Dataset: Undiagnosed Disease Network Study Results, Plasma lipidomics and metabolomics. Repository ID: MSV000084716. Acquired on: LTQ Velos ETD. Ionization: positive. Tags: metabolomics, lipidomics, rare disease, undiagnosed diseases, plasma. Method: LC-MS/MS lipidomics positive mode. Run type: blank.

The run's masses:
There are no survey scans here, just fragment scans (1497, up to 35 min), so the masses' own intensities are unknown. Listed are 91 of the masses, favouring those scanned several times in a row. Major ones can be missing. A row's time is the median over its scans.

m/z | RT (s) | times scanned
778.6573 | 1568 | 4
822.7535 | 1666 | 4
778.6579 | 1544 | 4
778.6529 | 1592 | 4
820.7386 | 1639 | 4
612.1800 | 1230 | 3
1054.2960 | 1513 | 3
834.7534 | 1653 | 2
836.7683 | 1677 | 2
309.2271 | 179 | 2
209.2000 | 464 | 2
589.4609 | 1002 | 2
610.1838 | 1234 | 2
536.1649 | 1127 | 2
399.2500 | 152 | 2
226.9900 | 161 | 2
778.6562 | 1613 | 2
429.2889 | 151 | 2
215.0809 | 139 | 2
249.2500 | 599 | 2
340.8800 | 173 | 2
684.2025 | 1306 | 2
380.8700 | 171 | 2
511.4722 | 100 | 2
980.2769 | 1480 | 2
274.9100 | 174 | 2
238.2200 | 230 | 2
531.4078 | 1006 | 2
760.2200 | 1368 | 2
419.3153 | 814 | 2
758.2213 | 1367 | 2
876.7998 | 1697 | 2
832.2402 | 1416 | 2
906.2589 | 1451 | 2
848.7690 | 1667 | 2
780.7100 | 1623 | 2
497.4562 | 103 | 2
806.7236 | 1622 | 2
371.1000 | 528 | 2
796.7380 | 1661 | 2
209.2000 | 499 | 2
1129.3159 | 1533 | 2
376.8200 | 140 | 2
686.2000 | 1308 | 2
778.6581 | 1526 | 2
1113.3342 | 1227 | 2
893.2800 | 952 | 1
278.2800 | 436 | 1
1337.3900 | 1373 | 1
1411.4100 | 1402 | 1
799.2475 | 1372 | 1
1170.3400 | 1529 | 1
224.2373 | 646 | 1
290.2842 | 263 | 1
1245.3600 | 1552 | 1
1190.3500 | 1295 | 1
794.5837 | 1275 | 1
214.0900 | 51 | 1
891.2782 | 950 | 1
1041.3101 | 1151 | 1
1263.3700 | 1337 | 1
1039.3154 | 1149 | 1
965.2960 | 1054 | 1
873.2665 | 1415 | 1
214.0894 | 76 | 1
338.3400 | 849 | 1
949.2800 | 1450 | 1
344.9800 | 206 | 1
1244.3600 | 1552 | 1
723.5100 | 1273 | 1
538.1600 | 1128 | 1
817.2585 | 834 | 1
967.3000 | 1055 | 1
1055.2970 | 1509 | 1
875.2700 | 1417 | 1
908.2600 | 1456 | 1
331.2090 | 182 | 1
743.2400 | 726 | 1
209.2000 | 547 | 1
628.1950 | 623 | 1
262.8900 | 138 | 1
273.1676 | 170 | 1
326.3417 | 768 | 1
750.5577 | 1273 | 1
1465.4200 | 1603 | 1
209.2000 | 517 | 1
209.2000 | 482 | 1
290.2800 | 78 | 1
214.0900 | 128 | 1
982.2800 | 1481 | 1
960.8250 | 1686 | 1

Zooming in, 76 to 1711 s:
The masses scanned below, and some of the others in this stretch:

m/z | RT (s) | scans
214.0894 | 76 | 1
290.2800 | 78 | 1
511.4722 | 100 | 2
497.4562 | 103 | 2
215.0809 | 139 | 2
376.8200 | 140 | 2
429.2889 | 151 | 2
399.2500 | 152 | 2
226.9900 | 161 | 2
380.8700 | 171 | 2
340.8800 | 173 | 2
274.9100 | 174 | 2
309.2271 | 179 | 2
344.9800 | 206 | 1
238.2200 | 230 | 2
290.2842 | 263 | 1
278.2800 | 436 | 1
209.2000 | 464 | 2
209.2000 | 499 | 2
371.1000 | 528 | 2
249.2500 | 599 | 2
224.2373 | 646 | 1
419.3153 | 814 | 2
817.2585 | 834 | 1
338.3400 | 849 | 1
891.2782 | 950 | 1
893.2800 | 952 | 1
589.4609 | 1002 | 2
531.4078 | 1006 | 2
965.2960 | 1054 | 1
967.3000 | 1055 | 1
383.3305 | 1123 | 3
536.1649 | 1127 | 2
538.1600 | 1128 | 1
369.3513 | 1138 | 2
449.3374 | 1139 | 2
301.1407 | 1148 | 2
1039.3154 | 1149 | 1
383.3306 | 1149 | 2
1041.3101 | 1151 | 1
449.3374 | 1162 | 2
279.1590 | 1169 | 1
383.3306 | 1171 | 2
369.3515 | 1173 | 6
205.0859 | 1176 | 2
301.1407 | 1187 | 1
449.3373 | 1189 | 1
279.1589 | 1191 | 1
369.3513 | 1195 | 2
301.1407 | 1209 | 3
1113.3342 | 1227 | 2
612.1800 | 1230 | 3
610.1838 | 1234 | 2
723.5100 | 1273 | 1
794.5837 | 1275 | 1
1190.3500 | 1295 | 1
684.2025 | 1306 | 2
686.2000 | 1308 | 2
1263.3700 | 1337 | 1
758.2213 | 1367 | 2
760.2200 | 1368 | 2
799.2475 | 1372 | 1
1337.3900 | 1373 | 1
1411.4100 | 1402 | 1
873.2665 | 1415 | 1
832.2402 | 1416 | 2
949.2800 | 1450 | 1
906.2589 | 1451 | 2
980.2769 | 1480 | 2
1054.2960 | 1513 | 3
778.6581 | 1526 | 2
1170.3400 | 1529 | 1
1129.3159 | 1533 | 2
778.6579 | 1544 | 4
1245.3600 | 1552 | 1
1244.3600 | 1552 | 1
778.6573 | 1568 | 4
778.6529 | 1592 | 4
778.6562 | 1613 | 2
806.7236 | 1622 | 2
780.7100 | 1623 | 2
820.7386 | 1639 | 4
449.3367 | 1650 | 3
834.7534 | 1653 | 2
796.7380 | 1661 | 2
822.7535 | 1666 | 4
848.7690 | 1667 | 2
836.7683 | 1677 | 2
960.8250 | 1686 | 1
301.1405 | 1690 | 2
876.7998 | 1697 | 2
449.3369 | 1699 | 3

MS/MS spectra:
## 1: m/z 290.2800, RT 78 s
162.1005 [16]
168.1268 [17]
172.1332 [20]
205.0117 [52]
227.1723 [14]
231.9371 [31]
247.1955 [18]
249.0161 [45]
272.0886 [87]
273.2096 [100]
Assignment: Unknown.

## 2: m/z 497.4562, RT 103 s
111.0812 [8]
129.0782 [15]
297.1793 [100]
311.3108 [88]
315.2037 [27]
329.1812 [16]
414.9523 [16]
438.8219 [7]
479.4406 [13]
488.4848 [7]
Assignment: Ion formula C31H61O4+; adduct and structure open. A better scan would help confirm this. Some main peaks are unassigned, so the spectrum may be mixed.

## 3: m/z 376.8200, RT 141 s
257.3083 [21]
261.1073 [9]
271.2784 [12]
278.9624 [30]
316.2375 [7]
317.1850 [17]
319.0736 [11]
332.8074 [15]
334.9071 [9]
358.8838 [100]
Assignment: Reads as inorganic or metal-containing ion. A better scan would help confirm this. Estimated probability 0.78.

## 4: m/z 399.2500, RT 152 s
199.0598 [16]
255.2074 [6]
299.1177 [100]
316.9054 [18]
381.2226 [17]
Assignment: Ion formula probably C18H40O7P+. A better scan would help confirm this. Some main peaks are unassigned, so the spectrum may be mixed.

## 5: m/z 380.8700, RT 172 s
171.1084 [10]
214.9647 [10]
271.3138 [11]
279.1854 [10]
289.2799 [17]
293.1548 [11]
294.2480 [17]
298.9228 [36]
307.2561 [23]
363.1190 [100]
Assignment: Reads as inorganic or metal-containing ion. A better scan would help confirm this. Estimated probability 0.78.

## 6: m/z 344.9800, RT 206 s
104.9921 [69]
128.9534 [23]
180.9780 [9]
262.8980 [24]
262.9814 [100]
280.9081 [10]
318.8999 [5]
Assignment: Reads as inorganic or metal-containing ion. Estimated probability 0.80.

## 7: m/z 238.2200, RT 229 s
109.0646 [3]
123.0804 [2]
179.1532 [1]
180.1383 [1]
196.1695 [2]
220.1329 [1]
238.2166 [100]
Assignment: No annotation.

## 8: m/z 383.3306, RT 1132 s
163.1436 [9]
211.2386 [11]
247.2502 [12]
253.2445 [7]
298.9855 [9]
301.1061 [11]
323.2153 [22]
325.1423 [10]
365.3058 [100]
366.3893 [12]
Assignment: Ion formula probably C27H43O+. A better scan would help confirm this.

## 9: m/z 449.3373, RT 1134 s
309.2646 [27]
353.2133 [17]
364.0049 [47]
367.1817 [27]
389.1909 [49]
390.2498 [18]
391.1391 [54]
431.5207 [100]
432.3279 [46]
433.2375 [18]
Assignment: Not annotated.

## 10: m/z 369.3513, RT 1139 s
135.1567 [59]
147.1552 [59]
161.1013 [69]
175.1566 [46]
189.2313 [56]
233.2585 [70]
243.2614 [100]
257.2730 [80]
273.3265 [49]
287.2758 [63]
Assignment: Ion formula C27H45+; adduct and structure open. A better scan would help confirm this. Some main peaks are unassigned, so the spectrum may be mixed.

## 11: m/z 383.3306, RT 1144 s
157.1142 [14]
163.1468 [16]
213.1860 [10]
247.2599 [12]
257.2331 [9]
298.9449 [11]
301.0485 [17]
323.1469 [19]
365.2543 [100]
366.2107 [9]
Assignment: Ion formula probably C27H43O+. A better scan would help confirm this.

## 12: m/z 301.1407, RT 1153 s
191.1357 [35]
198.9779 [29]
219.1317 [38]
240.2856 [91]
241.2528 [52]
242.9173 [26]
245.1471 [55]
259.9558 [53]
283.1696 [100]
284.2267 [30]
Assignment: Ion formula C16H22NaO4+; adduct and structure open. Another ion of the same compound would help confirm this. Some main peaks are unassigned, so the spectrum may be mixed.

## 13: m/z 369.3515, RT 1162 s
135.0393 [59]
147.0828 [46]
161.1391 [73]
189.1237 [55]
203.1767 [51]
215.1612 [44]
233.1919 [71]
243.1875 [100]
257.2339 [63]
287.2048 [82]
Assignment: Ion formula C27H45+; adduct and structure open. A better scan would help confirm this. Some main peaks are unassigned, so the spectrum may be mixed.

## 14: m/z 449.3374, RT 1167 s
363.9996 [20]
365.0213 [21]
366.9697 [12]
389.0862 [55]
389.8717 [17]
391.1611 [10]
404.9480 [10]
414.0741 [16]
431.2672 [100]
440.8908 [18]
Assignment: Ion formula probably C26H45N2O4+. A better scan would help confirm this. Some main peaks are unassigned, so the spectrum may be mixed.

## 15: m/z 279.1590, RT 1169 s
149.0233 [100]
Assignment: C16H23O4+; most likely C16H22O4 as [M+H]+. No structure assigned. Estimated probability 0.98. Likely class: Benzene and substituted derivatives.
Peak formulas, by exact mass: 149.0233 C8H5O3+

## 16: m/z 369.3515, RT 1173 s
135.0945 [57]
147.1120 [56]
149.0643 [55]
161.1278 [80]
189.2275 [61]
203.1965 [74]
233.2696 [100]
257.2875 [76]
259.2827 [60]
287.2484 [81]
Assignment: Ion formula C27H45+; adduct and structure open. A better scan would help confirm this. Some main peaks are unassigned, so the spectrum may be mixed.

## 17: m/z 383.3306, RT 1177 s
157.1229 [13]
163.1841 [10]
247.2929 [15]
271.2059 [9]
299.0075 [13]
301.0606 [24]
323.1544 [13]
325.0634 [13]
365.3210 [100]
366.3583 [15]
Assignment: Ion formula probably C27H43O+.

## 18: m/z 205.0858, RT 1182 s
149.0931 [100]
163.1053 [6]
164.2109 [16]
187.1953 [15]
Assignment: Ion formula probably C12H13O3+. A better scan would help confirm this. Some main peaks are unassigned, so the spectrum may be mixed.

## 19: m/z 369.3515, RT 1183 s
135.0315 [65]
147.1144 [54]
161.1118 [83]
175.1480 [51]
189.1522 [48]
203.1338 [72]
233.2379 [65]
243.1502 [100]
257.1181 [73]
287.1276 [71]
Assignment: Ion formula C27H45+; adduct and structure open. A better scan would help confirm this. Some main peaks are unassigned, so the spectrum may be mixed.

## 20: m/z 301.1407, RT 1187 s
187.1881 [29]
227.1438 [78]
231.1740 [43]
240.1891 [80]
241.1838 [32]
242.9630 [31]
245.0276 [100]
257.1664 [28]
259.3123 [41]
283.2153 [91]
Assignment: Ion formula C16H22NaO4+; adduct and structure open. Another ion of the same compound would help confirm this. Some main peaks are unassigned, so the spectrum may be mixed.

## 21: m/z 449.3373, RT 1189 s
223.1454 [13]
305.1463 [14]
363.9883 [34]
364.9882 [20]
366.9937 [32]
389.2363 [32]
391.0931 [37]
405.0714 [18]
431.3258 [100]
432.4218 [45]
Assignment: Ion formula probably C26H45N2O4+. Some main peaks are unassigned, so the spectrum may be mixed.

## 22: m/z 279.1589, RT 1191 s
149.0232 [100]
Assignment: C16H23O4+; most likely C16H22O4 as [M+H]+. No structure assigned. Estimated probability 0.98. Likely class: Benzene and substituted derivatives.
Peak formulas, by exact mass: 149.0232 C8H5O3+

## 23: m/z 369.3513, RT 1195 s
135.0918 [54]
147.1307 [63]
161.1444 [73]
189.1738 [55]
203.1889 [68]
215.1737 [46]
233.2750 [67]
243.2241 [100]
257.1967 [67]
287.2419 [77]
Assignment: Ion formula C27H45+; adduct and structure open. A better scan would help confirm this. Some main peaks are unassigned, so the spectrum may be mixed.

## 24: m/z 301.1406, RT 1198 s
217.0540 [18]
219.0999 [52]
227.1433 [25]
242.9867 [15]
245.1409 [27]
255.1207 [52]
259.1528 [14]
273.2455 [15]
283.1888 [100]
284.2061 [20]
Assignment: Ion formula C16H22NaO4+; adduct and structure open. Another ion of the same compound would help confirm this. Some main peaks are unassigned, so the spectrum may be mixed.

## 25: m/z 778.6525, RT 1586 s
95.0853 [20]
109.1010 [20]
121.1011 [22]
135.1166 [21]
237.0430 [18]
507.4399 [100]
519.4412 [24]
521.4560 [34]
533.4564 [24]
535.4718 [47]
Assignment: Low-mass fragments fit 135.1166 C10H15+, 121.1011 C9H13+, 109.1010 C8H13+, 95.0853 C7H11+.

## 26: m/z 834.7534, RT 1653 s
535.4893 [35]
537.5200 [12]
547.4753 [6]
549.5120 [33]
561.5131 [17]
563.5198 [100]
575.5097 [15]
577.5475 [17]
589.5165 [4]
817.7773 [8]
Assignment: Ion formula C52H100NO6+; adduct and structure open. A better scan would help confirm this.

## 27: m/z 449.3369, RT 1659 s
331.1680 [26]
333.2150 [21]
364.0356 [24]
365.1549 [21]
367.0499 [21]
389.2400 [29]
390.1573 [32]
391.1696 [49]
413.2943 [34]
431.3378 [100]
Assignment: Ion formula probably C26H45N2O4+. A better scan would help confirm this. Some main peaks are unassigned, so the spectrum may be mixed.

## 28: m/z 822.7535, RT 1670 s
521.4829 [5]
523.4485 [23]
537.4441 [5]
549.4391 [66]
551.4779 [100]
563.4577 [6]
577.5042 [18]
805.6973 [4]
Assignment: Ion formula C51H100NO6+; adduct and structure open. Some main peaks are unassigned, so the spectrum may be mixed.

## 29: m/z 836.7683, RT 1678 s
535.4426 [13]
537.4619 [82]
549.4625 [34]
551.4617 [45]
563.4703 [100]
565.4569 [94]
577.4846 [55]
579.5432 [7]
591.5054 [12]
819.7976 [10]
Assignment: Ion formula probably C52H102NO6+. Some main peaks are unassigned, so the spectrum may be mixed.

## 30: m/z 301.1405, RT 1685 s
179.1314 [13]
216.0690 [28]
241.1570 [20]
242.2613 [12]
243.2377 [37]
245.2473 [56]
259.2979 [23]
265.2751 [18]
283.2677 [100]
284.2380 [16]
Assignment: Ion formula probably C16H22NaO4+. A better scan would help confirm this. Some main peaks are unassigned, so the spectrum may be mixed.

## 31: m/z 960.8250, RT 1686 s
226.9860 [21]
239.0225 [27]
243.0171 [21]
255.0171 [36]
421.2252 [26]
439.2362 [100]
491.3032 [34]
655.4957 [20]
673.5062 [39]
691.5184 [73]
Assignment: Unknown.

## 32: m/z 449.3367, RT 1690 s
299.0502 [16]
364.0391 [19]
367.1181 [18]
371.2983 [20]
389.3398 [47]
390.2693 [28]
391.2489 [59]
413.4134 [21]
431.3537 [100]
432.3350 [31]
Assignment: Ion formula probably C26H45N2O4+. A better scan would help confirm this. Some main peaks are unassigned, so the spectrum may be mixed.

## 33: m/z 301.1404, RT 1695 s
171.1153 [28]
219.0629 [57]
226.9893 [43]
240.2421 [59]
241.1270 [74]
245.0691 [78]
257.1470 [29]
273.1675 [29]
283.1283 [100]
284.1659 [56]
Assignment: Ion formula probably C16H22NaO4+. A better scan would help confirm this.

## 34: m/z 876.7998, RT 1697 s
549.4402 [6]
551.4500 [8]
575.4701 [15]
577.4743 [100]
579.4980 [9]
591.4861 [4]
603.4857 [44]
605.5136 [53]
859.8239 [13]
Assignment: Ion formula C55H106NO6+; adduct and structure open.

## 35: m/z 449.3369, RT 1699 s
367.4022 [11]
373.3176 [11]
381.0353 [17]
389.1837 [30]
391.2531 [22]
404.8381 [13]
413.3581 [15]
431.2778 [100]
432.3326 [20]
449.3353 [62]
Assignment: Ion formula probably C26H45N2O4+. A better scan would help confirm this. Some main peaks are unassigned, so the spectrum may be mixed.

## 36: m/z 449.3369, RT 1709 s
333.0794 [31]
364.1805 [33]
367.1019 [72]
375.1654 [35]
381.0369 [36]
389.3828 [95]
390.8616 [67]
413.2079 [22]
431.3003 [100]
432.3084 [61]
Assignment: Ion formula C26H45N2O4+; adduct and structure open. A better scan would help confirm this. Some main peaks are unassigned, so the spectrum may be mixed.

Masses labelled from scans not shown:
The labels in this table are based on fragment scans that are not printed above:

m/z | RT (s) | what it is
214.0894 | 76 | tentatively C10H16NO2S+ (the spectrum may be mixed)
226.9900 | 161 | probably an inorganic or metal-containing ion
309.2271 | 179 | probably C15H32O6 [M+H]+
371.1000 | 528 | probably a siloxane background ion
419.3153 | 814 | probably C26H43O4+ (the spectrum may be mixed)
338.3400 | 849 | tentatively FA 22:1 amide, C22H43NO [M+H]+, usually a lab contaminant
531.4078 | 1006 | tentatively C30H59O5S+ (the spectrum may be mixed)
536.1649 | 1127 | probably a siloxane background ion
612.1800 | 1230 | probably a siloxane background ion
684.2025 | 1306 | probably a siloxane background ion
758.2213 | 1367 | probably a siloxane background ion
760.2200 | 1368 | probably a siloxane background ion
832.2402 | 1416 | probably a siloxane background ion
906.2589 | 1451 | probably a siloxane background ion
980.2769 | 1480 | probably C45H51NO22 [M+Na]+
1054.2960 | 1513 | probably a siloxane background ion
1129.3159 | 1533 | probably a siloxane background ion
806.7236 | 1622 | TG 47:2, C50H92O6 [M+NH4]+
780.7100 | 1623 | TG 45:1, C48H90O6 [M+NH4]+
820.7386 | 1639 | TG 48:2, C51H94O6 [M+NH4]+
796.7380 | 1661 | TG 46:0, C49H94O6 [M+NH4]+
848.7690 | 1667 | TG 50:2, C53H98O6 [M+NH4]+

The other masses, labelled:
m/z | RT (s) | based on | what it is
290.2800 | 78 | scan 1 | not assigned
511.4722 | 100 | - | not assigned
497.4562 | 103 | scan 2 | probably C31H61O4+ (the spectrum may be mixed)
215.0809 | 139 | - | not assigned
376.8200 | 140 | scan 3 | probably an inorganic or metal-containing ion
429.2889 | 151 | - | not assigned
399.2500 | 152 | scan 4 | tentatively C18H40O7P+ (the spectrum may be mixed)
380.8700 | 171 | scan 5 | probably an inorganic or metal-containing ion
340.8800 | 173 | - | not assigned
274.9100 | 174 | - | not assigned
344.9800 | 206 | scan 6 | probably an inorganic or metal-containing ion
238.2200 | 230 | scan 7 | not assigned
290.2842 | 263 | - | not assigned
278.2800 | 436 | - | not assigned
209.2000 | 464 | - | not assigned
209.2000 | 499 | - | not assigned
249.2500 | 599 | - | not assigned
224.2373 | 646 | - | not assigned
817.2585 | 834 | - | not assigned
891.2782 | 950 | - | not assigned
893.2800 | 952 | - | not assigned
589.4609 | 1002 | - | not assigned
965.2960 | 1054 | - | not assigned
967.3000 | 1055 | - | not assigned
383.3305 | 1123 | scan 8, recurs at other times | tentatively C27H43O+ (perhaps background, or a peak's tail)
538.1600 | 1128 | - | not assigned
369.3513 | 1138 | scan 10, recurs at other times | probably C27H45+ (the spectrum may be mixed) (perhaps background, or a peak's tail)
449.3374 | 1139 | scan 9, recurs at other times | not assigned (perhaps background, or a peak's tail)
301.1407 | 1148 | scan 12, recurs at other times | probably C16H22NaO4+ (the spectrum may be mixed) (perhaps background, or a peak's tail)
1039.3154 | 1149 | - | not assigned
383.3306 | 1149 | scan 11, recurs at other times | tentatively C27H43O+ (perhaps background, or a peak's tail)
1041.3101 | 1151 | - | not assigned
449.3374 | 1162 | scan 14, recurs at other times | tentatively C26H45N2O4+ (the spectrum may be mixed) (perhaps background, or a peak's tail)
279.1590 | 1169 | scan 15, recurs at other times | probably C16H22O4 [M+H]+ (perhaps background, or a peak's tail)
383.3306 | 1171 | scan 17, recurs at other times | tentatively C27H43O+ (perhaps background, or a peak's tail)
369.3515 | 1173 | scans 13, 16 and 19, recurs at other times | probably C27H45+ (the spectrum may be mixed) (perhaps background, or a peak's tail)
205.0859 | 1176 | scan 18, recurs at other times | tentatively C12H13O3+ (the spectrum may be mixed) (perhaps background, or a peak's tail)
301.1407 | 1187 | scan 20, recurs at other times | probably C16H22NaO4+ (the spectrum may be mixed) (perhaps background, or a peak's tail)
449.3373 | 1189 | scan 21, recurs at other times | tentatively C26H45N2O4+ (the spectrum may be mixed) (perhaps background, or a peak's tail)
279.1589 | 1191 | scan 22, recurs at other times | probably C16H22O4 [M+H]+ (perhaps background, or a peak's tail)
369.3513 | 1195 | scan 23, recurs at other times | probably C27H45+ (the spectrum may be mixed) (perhaps background, or a peak's tail)
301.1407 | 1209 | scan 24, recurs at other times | probably C16H22NaO4+ (the spectrum may be mixed) (perhaps background, or a peak's tail)
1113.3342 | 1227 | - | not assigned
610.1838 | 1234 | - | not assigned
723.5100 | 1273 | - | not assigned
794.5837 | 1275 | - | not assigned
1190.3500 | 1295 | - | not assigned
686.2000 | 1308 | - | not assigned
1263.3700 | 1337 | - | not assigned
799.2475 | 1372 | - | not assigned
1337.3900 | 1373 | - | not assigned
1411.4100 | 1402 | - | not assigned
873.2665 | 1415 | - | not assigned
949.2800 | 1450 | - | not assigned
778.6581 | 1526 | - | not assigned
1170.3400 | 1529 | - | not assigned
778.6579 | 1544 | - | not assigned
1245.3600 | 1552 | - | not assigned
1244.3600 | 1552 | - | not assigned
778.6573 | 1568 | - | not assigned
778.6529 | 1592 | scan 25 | not assigned
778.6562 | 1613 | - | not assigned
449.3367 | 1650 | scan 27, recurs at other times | tentatively C26H45N2O4+ (the spectrum may be mixed) (perhaps background, or a peak's tail)
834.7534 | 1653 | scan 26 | probably C52H100NO6+
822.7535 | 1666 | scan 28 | probably C51H100NO6+ (the spectrum may be mixed)
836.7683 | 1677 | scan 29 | tentatively C52H102NO6+ (the spectrum may be mixed)
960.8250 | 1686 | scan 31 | not assigned
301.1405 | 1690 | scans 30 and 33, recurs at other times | tentatively C16H22NaO4+ (the spectrum may be mixed) (perhaps background, or a peak's tail)
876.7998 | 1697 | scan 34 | probably C55H106NO6+
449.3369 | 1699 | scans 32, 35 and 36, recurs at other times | tentatively C26H45N2O4+ (the spectrum may be mixed) (perhaps background, or a peak's tail)